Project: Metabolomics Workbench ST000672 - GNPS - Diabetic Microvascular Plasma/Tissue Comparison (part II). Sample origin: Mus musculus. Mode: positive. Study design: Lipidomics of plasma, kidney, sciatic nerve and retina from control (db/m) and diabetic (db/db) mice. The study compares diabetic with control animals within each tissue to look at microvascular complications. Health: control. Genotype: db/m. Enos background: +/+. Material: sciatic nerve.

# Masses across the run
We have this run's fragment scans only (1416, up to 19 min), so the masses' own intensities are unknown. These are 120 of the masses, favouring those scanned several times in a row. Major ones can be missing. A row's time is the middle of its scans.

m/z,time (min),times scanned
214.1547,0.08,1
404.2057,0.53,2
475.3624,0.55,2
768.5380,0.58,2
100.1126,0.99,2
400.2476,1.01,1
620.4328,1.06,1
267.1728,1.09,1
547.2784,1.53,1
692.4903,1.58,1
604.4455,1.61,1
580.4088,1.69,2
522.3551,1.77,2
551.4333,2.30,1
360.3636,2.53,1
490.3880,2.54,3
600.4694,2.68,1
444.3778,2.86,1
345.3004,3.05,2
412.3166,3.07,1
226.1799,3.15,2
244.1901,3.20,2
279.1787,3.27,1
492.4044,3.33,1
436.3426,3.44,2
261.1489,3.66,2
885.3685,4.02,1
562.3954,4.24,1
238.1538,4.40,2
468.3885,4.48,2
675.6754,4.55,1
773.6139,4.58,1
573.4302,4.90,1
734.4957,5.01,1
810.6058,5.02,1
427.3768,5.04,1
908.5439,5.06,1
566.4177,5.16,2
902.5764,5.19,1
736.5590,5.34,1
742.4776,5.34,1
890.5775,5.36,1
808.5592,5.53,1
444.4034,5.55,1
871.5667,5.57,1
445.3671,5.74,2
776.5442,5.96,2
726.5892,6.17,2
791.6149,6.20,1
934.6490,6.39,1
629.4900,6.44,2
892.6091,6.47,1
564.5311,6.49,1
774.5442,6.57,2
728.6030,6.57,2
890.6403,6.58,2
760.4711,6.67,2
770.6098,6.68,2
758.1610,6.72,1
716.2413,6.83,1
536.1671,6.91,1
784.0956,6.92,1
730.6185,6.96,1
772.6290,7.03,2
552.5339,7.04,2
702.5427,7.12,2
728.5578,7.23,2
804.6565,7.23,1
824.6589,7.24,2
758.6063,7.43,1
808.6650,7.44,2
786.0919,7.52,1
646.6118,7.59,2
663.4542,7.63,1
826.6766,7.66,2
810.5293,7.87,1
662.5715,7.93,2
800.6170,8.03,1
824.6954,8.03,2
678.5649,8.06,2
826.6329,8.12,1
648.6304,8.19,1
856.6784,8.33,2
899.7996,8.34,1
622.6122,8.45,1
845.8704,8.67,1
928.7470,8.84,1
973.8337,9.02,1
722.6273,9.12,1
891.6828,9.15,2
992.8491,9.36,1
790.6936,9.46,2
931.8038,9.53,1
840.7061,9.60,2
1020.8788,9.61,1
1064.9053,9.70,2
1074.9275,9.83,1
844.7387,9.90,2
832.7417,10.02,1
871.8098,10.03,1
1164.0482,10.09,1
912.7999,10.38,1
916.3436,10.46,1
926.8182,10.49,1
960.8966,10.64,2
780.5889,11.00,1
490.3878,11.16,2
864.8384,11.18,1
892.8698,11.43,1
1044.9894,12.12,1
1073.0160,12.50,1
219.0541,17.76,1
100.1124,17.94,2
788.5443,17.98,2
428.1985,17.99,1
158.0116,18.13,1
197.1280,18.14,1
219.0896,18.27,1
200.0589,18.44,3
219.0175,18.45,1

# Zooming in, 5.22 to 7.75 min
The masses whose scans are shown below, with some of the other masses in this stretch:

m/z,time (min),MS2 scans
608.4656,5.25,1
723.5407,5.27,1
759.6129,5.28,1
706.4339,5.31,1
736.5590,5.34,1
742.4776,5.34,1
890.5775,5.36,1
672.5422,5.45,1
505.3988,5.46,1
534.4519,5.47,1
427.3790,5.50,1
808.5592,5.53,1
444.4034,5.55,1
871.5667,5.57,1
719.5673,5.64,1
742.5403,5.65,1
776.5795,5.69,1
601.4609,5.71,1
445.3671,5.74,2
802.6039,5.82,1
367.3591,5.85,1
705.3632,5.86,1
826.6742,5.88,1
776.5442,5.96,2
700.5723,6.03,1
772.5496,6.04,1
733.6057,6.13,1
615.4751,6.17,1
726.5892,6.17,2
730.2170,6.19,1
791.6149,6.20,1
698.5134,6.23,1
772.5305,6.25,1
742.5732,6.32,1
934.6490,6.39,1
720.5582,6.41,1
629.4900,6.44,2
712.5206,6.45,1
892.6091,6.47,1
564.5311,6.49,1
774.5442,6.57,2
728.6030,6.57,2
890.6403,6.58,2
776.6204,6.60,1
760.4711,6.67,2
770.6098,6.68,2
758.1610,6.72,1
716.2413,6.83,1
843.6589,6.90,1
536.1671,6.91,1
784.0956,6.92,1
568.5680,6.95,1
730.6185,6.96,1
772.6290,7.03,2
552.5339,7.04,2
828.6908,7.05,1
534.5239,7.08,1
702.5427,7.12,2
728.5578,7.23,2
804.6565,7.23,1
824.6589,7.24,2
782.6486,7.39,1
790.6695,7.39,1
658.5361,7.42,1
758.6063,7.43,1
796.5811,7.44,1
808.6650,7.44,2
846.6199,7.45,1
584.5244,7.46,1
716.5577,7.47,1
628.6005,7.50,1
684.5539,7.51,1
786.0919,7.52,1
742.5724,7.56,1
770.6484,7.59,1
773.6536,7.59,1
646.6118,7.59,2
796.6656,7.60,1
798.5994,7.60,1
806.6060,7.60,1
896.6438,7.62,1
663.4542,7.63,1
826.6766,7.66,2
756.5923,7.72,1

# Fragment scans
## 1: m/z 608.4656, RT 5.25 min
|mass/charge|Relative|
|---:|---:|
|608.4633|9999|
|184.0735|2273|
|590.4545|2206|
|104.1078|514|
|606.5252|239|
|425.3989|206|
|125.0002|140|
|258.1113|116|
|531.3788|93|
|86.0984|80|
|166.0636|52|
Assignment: Peaks explained: 590.4545 C32H65NO6P+, 184.0735 C5H15NO4P+. lysophosphatidylcholine; LPC 24:0; C32H66NO7P; [M+H]+. The spectrum gives chain length, not branching or attachment site.

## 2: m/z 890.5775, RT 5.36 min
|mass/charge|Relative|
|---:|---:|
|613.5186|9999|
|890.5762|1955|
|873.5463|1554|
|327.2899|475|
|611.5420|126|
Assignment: Likely formula C46H81O13P ([M+NH4]+, ion C46H85NO13P+). Confidence 0.99. Class: Glycerophospholipids.

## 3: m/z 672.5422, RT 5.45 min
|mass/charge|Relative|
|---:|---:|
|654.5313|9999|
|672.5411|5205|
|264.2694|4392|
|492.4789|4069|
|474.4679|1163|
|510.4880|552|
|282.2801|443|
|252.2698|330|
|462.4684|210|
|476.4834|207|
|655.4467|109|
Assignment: Assigned ions: 654.5313 C38H72NO7+, 492.4789 C32H62NO2+, 474.4679 C32H60NO+, 264.2694 C18H34N+. Fragments are those of a hexosylceramide. Mass fits HexCer 18:1;O2/14:0, C38H73NO8, as [M+H]+.

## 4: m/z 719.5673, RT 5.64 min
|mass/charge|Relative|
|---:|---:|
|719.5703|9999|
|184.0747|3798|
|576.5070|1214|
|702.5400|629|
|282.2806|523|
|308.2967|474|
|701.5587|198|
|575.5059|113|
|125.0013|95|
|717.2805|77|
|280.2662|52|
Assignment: Tentative composition C39H80N2O7P+. Confidence 0.65.

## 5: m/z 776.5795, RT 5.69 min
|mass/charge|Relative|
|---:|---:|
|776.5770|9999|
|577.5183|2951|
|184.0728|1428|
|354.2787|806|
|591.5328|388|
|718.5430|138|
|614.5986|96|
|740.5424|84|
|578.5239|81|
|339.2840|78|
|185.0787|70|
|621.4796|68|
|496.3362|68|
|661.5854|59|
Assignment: Assigned ions: 591.5328 C38H71O4+, 577.5183 C37H69O4+, 184.0728 C5H15NO4P+. Tentative composition C42H83NO9P+. Confidence 0.56.

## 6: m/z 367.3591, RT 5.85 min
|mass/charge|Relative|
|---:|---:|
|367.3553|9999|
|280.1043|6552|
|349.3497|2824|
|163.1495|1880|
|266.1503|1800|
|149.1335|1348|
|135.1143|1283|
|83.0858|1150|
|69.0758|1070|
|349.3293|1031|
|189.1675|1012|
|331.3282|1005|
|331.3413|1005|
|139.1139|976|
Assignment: Neutral losses: H2O to 349.3497. Small ions: 163.1495 C12H19+, 149.1335 C11H17+, 83.0858 C6H11+.

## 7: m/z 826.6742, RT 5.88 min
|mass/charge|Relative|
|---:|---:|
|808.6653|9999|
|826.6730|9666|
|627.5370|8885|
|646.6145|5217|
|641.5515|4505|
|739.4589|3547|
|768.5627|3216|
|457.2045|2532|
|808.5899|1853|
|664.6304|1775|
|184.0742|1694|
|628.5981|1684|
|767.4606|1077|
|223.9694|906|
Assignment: Neutral losses: H2O to 808.6653, C6H12O6 to 646.6145.

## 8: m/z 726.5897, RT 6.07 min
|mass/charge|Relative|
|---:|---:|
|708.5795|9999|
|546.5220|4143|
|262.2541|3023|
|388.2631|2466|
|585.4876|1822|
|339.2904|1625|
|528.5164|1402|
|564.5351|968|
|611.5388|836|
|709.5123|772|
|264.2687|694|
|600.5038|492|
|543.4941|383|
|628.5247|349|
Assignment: A weak lead: HexCer 36:2;O2, C42H79NO8, [M+H]+. Confidence 0.58.

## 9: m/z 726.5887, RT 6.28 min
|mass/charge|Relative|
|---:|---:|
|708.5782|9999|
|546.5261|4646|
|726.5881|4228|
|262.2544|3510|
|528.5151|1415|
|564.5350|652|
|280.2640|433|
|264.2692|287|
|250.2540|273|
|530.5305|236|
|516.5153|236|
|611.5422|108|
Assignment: Peaks explained: 708.5782 C42H78NO7+, 564.5350 C36H70NO3+, 546.5261 C36H68NO2+, 528.5151 C36H66NO+, 280.2640 C18H34NO+, 262.2544 C18H32N+. A weak lead: HexCer 36:2;O2, C42H79NO8, [M+H]+. Confidence 0.60.

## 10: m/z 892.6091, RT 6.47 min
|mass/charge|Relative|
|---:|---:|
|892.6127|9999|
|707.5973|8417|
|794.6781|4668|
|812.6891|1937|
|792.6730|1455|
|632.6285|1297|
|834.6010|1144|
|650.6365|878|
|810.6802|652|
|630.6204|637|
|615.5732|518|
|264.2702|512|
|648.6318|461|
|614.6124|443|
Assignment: Fragments are those of a phosphatidylserine. Mass fits PS 44:6, C50H86NO10P, as [M+H]+.

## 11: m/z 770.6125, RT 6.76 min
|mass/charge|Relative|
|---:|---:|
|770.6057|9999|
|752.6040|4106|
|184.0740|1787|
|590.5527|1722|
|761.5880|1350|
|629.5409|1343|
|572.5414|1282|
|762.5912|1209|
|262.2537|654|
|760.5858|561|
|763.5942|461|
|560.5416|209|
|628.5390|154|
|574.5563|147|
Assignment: Neutral losses: H2O to 752.6040, C6H12O6 to 590.5527.

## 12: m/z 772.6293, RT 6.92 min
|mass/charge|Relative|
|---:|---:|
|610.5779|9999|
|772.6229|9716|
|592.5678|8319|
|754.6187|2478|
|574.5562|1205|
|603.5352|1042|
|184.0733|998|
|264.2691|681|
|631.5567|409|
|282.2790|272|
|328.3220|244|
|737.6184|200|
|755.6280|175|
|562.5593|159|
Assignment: Neutral losses: H2O to 754.6187, C6H10O5 to 610.5779, C6H12O6 to 592.5678.

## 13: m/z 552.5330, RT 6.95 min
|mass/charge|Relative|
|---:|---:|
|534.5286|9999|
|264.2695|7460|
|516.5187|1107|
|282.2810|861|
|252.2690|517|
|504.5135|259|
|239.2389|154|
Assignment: Level 3: Cer 18:1;O2/17:0 | C35H69NO3 | [M+H]+.

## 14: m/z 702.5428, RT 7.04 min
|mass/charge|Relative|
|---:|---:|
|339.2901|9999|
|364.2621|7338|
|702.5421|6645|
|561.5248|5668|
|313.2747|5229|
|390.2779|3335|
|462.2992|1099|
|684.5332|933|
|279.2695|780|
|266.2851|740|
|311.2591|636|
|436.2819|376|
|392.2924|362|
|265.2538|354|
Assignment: Composition C39H77NO7P+; not identified further. Confidence 1.00. Class: Glycerophospholipids.

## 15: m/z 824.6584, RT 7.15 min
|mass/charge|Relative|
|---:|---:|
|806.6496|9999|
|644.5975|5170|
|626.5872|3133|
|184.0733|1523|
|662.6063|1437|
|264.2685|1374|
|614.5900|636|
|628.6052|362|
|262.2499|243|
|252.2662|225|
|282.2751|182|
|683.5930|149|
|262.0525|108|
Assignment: Likely formula C48H89NO9 ([M+H]+, ion C48H90NO9+). Confidence 0.99. Class: Sphingolipids.

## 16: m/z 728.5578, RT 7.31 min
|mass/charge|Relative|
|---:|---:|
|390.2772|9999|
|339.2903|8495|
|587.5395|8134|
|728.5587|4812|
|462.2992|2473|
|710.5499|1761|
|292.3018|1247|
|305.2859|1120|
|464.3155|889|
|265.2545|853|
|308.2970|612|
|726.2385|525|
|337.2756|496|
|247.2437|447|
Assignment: Likely formula C41H78NO7P ([M+H]+, ion C41H79NO7P+). Confidence 0.95. Class: Glycerophospholipids.

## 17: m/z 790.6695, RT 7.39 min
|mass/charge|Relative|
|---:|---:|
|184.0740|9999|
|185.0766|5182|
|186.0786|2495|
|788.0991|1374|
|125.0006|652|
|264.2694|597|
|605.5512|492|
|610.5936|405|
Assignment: Assigned product ions: 610.5936 C42H76NO+, 264.2694 C18H34N+, 184.0740 C5H15NO4P+, 125.0006 C2H6O4P+. [M+H]+ of PC O-37:0, C45H92NO7P (rule-based lipid annotation).

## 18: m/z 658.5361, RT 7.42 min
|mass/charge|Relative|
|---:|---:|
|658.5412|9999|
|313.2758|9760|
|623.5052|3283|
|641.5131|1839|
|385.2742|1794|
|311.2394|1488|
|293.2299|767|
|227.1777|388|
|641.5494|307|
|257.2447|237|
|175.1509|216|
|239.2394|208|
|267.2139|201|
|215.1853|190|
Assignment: C41H68O5, seen as [M+NH4]+: DG 16:0_22:6.

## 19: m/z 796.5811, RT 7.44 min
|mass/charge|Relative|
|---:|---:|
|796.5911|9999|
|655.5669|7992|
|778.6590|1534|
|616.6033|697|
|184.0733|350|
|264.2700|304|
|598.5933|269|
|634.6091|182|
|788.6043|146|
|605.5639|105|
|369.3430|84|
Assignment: Fragments are those of a phosphatidylethanolamine. Mass fits PE 40:4, C45H82NO8P, as [M+H]+.

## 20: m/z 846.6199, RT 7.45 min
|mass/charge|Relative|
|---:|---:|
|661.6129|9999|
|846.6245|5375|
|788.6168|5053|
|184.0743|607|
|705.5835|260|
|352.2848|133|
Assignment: [M+H]+ of PS 40:1, C46H88NO10P (rule-based lipid annotation).

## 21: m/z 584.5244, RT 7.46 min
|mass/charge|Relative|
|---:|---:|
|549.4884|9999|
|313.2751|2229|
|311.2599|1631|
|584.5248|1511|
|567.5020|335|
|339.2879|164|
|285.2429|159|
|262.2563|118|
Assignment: Fragment formulas: 549.4884 C35H65O4+, 313.2751 C19H37O3+, 311.2599 C19H35O3+. Level 3: DG 16:0_16:1 | C35H66O5 | [M+NH4]+.

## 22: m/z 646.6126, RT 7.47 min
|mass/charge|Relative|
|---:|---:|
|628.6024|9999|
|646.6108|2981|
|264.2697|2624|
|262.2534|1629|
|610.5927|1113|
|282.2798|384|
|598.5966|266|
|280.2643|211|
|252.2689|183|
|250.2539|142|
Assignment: Assigned ions: 628.6024 C42H78NO2+, 610.5927 C42H76NO+, 264.2697 C18H34N+, 262.2534 C18H32N+. Likely formula C42H79NO3 ([M+H]+, ion C42H80NO3+). Confidence 0.99. Class: Sphingolipids.

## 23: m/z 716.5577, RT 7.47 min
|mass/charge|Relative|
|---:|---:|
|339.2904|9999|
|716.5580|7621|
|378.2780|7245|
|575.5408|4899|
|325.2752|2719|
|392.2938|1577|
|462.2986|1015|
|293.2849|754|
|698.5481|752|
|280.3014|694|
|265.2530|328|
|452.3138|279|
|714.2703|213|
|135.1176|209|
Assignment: Peaks explained: 698.5481 C40H77NO6P+, 575.5408 C38H71O3+, 462.2986 C23H45NO6P+, 339.2904 C21H39O3+, 325.2752 C20H37O3+, 293.2849 C20H37O+. Likely formula C40H78NO7P ([M+H]+, ion C40H79NO7P+). Confidence 1.00. Class: Glycerophospholipids.

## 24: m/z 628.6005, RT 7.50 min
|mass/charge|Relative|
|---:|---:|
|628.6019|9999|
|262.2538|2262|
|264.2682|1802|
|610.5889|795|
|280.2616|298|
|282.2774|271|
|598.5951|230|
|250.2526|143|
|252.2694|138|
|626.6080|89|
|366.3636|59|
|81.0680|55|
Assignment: Composition C42H78NO2+; not identified further. Confidence 0.99. Class: Sphingolipids.

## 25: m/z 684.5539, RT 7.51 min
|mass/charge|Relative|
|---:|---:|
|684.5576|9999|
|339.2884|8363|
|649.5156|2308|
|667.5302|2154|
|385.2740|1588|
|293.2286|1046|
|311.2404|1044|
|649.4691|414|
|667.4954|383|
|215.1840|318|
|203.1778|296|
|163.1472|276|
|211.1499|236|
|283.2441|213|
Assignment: The fragments point to diacylglycerol: DG 18:1_22:6, C43H70O5, [M+NH4]+. Double-bond positions are not determined.

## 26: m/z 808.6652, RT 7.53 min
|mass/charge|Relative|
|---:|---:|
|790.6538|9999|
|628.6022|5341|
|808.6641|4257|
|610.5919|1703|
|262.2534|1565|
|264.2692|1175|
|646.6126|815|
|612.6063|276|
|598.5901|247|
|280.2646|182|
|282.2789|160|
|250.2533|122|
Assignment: Likely formula C48H89NO8 ([M+H]+, ion C48H90NO8+). Confidence 0.99. Class: Sphingolipids.

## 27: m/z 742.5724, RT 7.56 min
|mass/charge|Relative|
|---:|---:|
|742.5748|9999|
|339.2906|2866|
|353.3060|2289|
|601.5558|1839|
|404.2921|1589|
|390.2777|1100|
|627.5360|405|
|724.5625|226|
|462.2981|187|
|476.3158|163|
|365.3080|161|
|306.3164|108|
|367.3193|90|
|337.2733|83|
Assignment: Fragments: 601.5558 C40H73O3+, 404.2921 C21H43NO4P+, 353.3060 C22H41O3+, 339.2906 C21H39O3+. Likely formula C42H80NO7P ([M+H]+, ion C42H81NO7P+). Confidence 0.98. Class: Glycerophospholipids.

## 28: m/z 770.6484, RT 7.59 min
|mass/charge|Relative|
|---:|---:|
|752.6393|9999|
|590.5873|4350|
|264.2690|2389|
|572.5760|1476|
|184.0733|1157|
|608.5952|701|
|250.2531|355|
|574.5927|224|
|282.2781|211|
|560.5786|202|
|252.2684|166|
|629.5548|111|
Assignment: Fragment formulas: 752.6393 C45H86NO7+, 590.5873 C39H76NO2+. Likely formula C45H87NO8 ([M+H]+, ion C45H88NO8+). Confidence 0.99. Class: Sphingolipids.

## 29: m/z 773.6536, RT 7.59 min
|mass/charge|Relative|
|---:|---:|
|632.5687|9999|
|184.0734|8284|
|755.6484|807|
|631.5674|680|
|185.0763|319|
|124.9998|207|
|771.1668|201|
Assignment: Fragments are those of a sphingomyelin. Mass fits SM 39:1;O2, C44H89N2O6P, as [M+H]+.

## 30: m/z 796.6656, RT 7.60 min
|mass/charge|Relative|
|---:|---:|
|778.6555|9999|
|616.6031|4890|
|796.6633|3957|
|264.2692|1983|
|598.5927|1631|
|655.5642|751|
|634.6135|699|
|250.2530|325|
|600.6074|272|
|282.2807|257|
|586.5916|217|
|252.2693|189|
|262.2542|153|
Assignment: Likely formula C47H89NO8 ([M+H]+, ion C47H90NO8+). Confidence 1.00. Class: Sphingolipids.

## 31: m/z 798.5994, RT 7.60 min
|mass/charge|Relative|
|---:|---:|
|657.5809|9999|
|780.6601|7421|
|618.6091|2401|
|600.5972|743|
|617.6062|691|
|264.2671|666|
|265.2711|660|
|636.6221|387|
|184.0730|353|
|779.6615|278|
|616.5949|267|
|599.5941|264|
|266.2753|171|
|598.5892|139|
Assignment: phosphatidylethanolamine; PE 40:3; C45H84NO8P; [M+H]+.

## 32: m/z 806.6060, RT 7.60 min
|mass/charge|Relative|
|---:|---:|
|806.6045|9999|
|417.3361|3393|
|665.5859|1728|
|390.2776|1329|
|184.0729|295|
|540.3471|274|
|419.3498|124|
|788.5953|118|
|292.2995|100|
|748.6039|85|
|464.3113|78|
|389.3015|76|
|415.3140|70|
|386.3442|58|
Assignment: Peaks explained: 417.3361 C27H45O3+, 390.2776 C20H41NO4P+, 184.0729 C5H15NO4P+. Composition C47H85NO7P+; not identified further. Confidence 0.99. Class: Glycerophospholipids.

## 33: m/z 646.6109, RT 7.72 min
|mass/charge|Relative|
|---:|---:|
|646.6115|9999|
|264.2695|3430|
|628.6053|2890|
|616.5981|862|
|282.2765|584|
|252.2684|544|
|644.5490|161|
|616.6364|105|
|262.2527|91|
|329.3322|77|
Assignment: Assigned product ions: 628.6053 C42H78NO2+, 264.2695 C18H34N+, 252.2684 C17H34N+. A weak lead: Cer 42:3;O2, C42H79NO3, [M+H]+. Confidence 0.52.

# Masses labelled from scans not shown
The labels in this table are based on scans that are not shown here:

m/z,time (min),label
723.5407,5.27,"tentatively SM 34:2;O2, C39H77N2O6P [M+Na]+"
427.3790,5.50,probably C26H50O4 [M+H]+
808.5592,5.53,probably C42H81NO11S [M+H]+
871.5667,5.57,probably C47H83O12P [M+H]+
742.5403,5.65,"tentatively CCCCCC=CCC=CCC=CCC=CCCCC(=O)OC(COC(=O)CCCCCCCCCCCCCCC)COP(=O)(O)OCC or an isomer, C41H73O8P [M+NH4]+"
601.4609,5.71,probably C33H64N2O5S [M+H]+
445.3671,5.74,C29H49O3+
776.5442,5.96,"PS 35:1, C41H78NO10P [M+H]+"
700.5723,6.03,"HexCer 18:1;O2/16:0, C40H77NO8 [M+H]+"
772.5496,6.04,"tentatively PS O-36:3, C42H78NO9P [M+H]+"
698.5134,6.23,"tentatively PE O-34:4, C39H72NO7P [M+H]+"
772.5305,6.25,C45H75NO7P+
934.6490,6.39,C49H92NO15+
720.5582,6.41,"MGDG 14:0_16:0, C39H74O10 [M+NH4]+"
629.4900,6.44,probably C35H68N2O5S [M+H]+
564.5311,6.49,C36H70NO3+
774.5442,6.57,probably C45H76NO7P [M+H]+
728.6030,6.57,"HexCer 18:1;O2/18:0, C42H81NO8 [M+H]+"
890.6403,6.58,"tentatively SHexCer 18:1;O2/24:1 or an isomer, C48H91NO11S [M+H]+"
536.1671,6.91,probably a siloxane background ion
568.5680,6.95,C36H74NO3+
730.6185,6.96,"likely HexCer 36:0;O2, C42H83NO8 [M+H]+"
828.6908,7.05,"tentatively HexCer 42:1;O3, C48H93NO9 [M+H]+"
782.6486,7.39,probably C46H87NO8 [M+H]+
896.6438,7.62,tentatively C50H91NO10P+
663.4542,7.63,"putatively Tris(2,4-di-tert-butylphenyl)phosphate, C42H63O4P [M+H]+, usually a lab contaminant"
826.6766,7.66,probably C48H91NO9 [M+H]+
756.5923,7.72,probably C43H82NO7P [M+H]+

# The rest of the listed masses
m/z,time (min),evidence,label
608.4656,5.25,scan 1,"LPC 24:0, C32H66NO7P [M+H]+"
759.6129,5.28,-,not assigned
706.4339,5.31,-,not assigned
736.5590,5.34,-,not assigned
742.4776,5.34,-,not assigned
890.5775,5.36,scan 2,probably C46H81O13P [M+NH4]+
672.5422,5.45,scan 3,"HexCer 18:1;O2/14:0, C38H73NO8 [M+H]+"
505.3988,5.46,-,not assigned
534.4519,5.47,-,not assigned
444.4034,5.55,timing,probably [M+NH4]+ of the molecule that gives 427.3790 (C26H50O4)
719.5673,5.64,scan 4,tentatively C39H80N2O7P+
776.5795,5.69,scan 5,tentatively C42H83NO9P+
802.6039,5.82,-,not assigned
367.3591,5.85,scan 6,not assigned
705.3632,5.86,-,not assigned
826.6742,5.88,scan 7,not assigned
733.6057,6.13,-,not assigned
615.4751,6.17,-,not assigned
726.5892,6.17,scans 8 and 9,"tentatively HexCer 36:2;O2, C42H79NO8 [M+H]+"
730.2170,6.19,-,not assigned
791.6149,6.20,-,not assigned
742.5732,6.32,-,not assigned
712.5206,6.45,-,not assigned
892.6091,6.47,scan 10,"PS 44:6, C50H86NO10P [M+H]+"
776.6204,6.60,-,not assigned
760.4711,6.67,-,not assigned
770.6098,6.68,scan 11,not assigned
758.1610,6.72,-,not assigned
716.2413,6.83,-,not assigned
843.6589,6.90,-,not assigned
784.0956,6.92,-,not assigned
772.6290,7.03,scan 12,not assigned
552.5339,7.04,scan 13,"Cer 18:1;O2/17:0, C35H69NO3 [M+H]+"
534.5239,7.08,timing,probably [M+H-H2O]+ of the molecule that gives 552.5339 (Cer 18:1;O2/17:0)
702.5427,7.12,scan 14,C39H77NO7P+
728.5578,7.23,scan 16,probably C41H78NO7P [M+H]+
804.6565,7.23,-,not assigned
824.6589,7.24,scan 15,probably C48H89NO9 [M+H]+
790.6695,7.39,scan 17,"PC O-37:0, C45H92NO7P [M+H]+"
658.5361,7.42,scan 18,"putatively DG 16:0_22:6, C41H68O5 [M+NH4]+"
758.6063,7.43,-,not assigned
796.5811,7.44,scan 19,"PE 40:4, C45H82NO8P [M+H]+"
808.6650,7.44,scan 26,probably C48H89NO8 [M+H]+
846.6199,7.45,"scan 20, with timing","PS 40:1, C46H88NO10P [M+H]+, though it may just be [M+K]+ of the molecule that gives 808.6650 (C48H89NO8)"
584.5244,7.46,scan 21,"DG 16:0_16:1, C35H66O5 [M+NH4]+"
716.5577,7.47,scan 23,probably C40H78NO7P [M+H]+
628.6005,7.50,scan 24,C42H78NO2+
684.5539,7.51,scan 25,"DG 18:1_22:6, C43H70O5 [M+NH4]+"
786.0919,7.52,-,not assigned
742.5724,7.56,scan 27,probably C42H80NO7P [M+H]+
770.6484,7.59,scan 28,probably C45H87NO8 [M+H]+
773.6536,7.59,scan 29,"SM 39:1;O2, C44H89N2O6P [M+H]+"
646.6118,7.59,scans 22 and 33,"tentatively Cer 42:3;O2, C42H79NO3 [M+H]+"
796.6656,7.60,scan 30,probably C47H89NO8 [M+H]+
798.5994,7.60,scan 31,"PE 40:3, C45H84NO8P [M+H]+"
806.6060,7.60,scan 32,C47H85NO7P+

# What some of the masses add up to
- At 5.50 min, 2 masses probably come from one molecule, C26H50O4: 427.3790 [M+H]+ and 444.4034 [M+NH4]+.
- At 7.04 min, 2 masses probably come from one molecule, Cer 18:1;O2/17:0 (C35H69NO3): 552.5339 [M+H]+ and 534.5239 [M+H-H2O]+.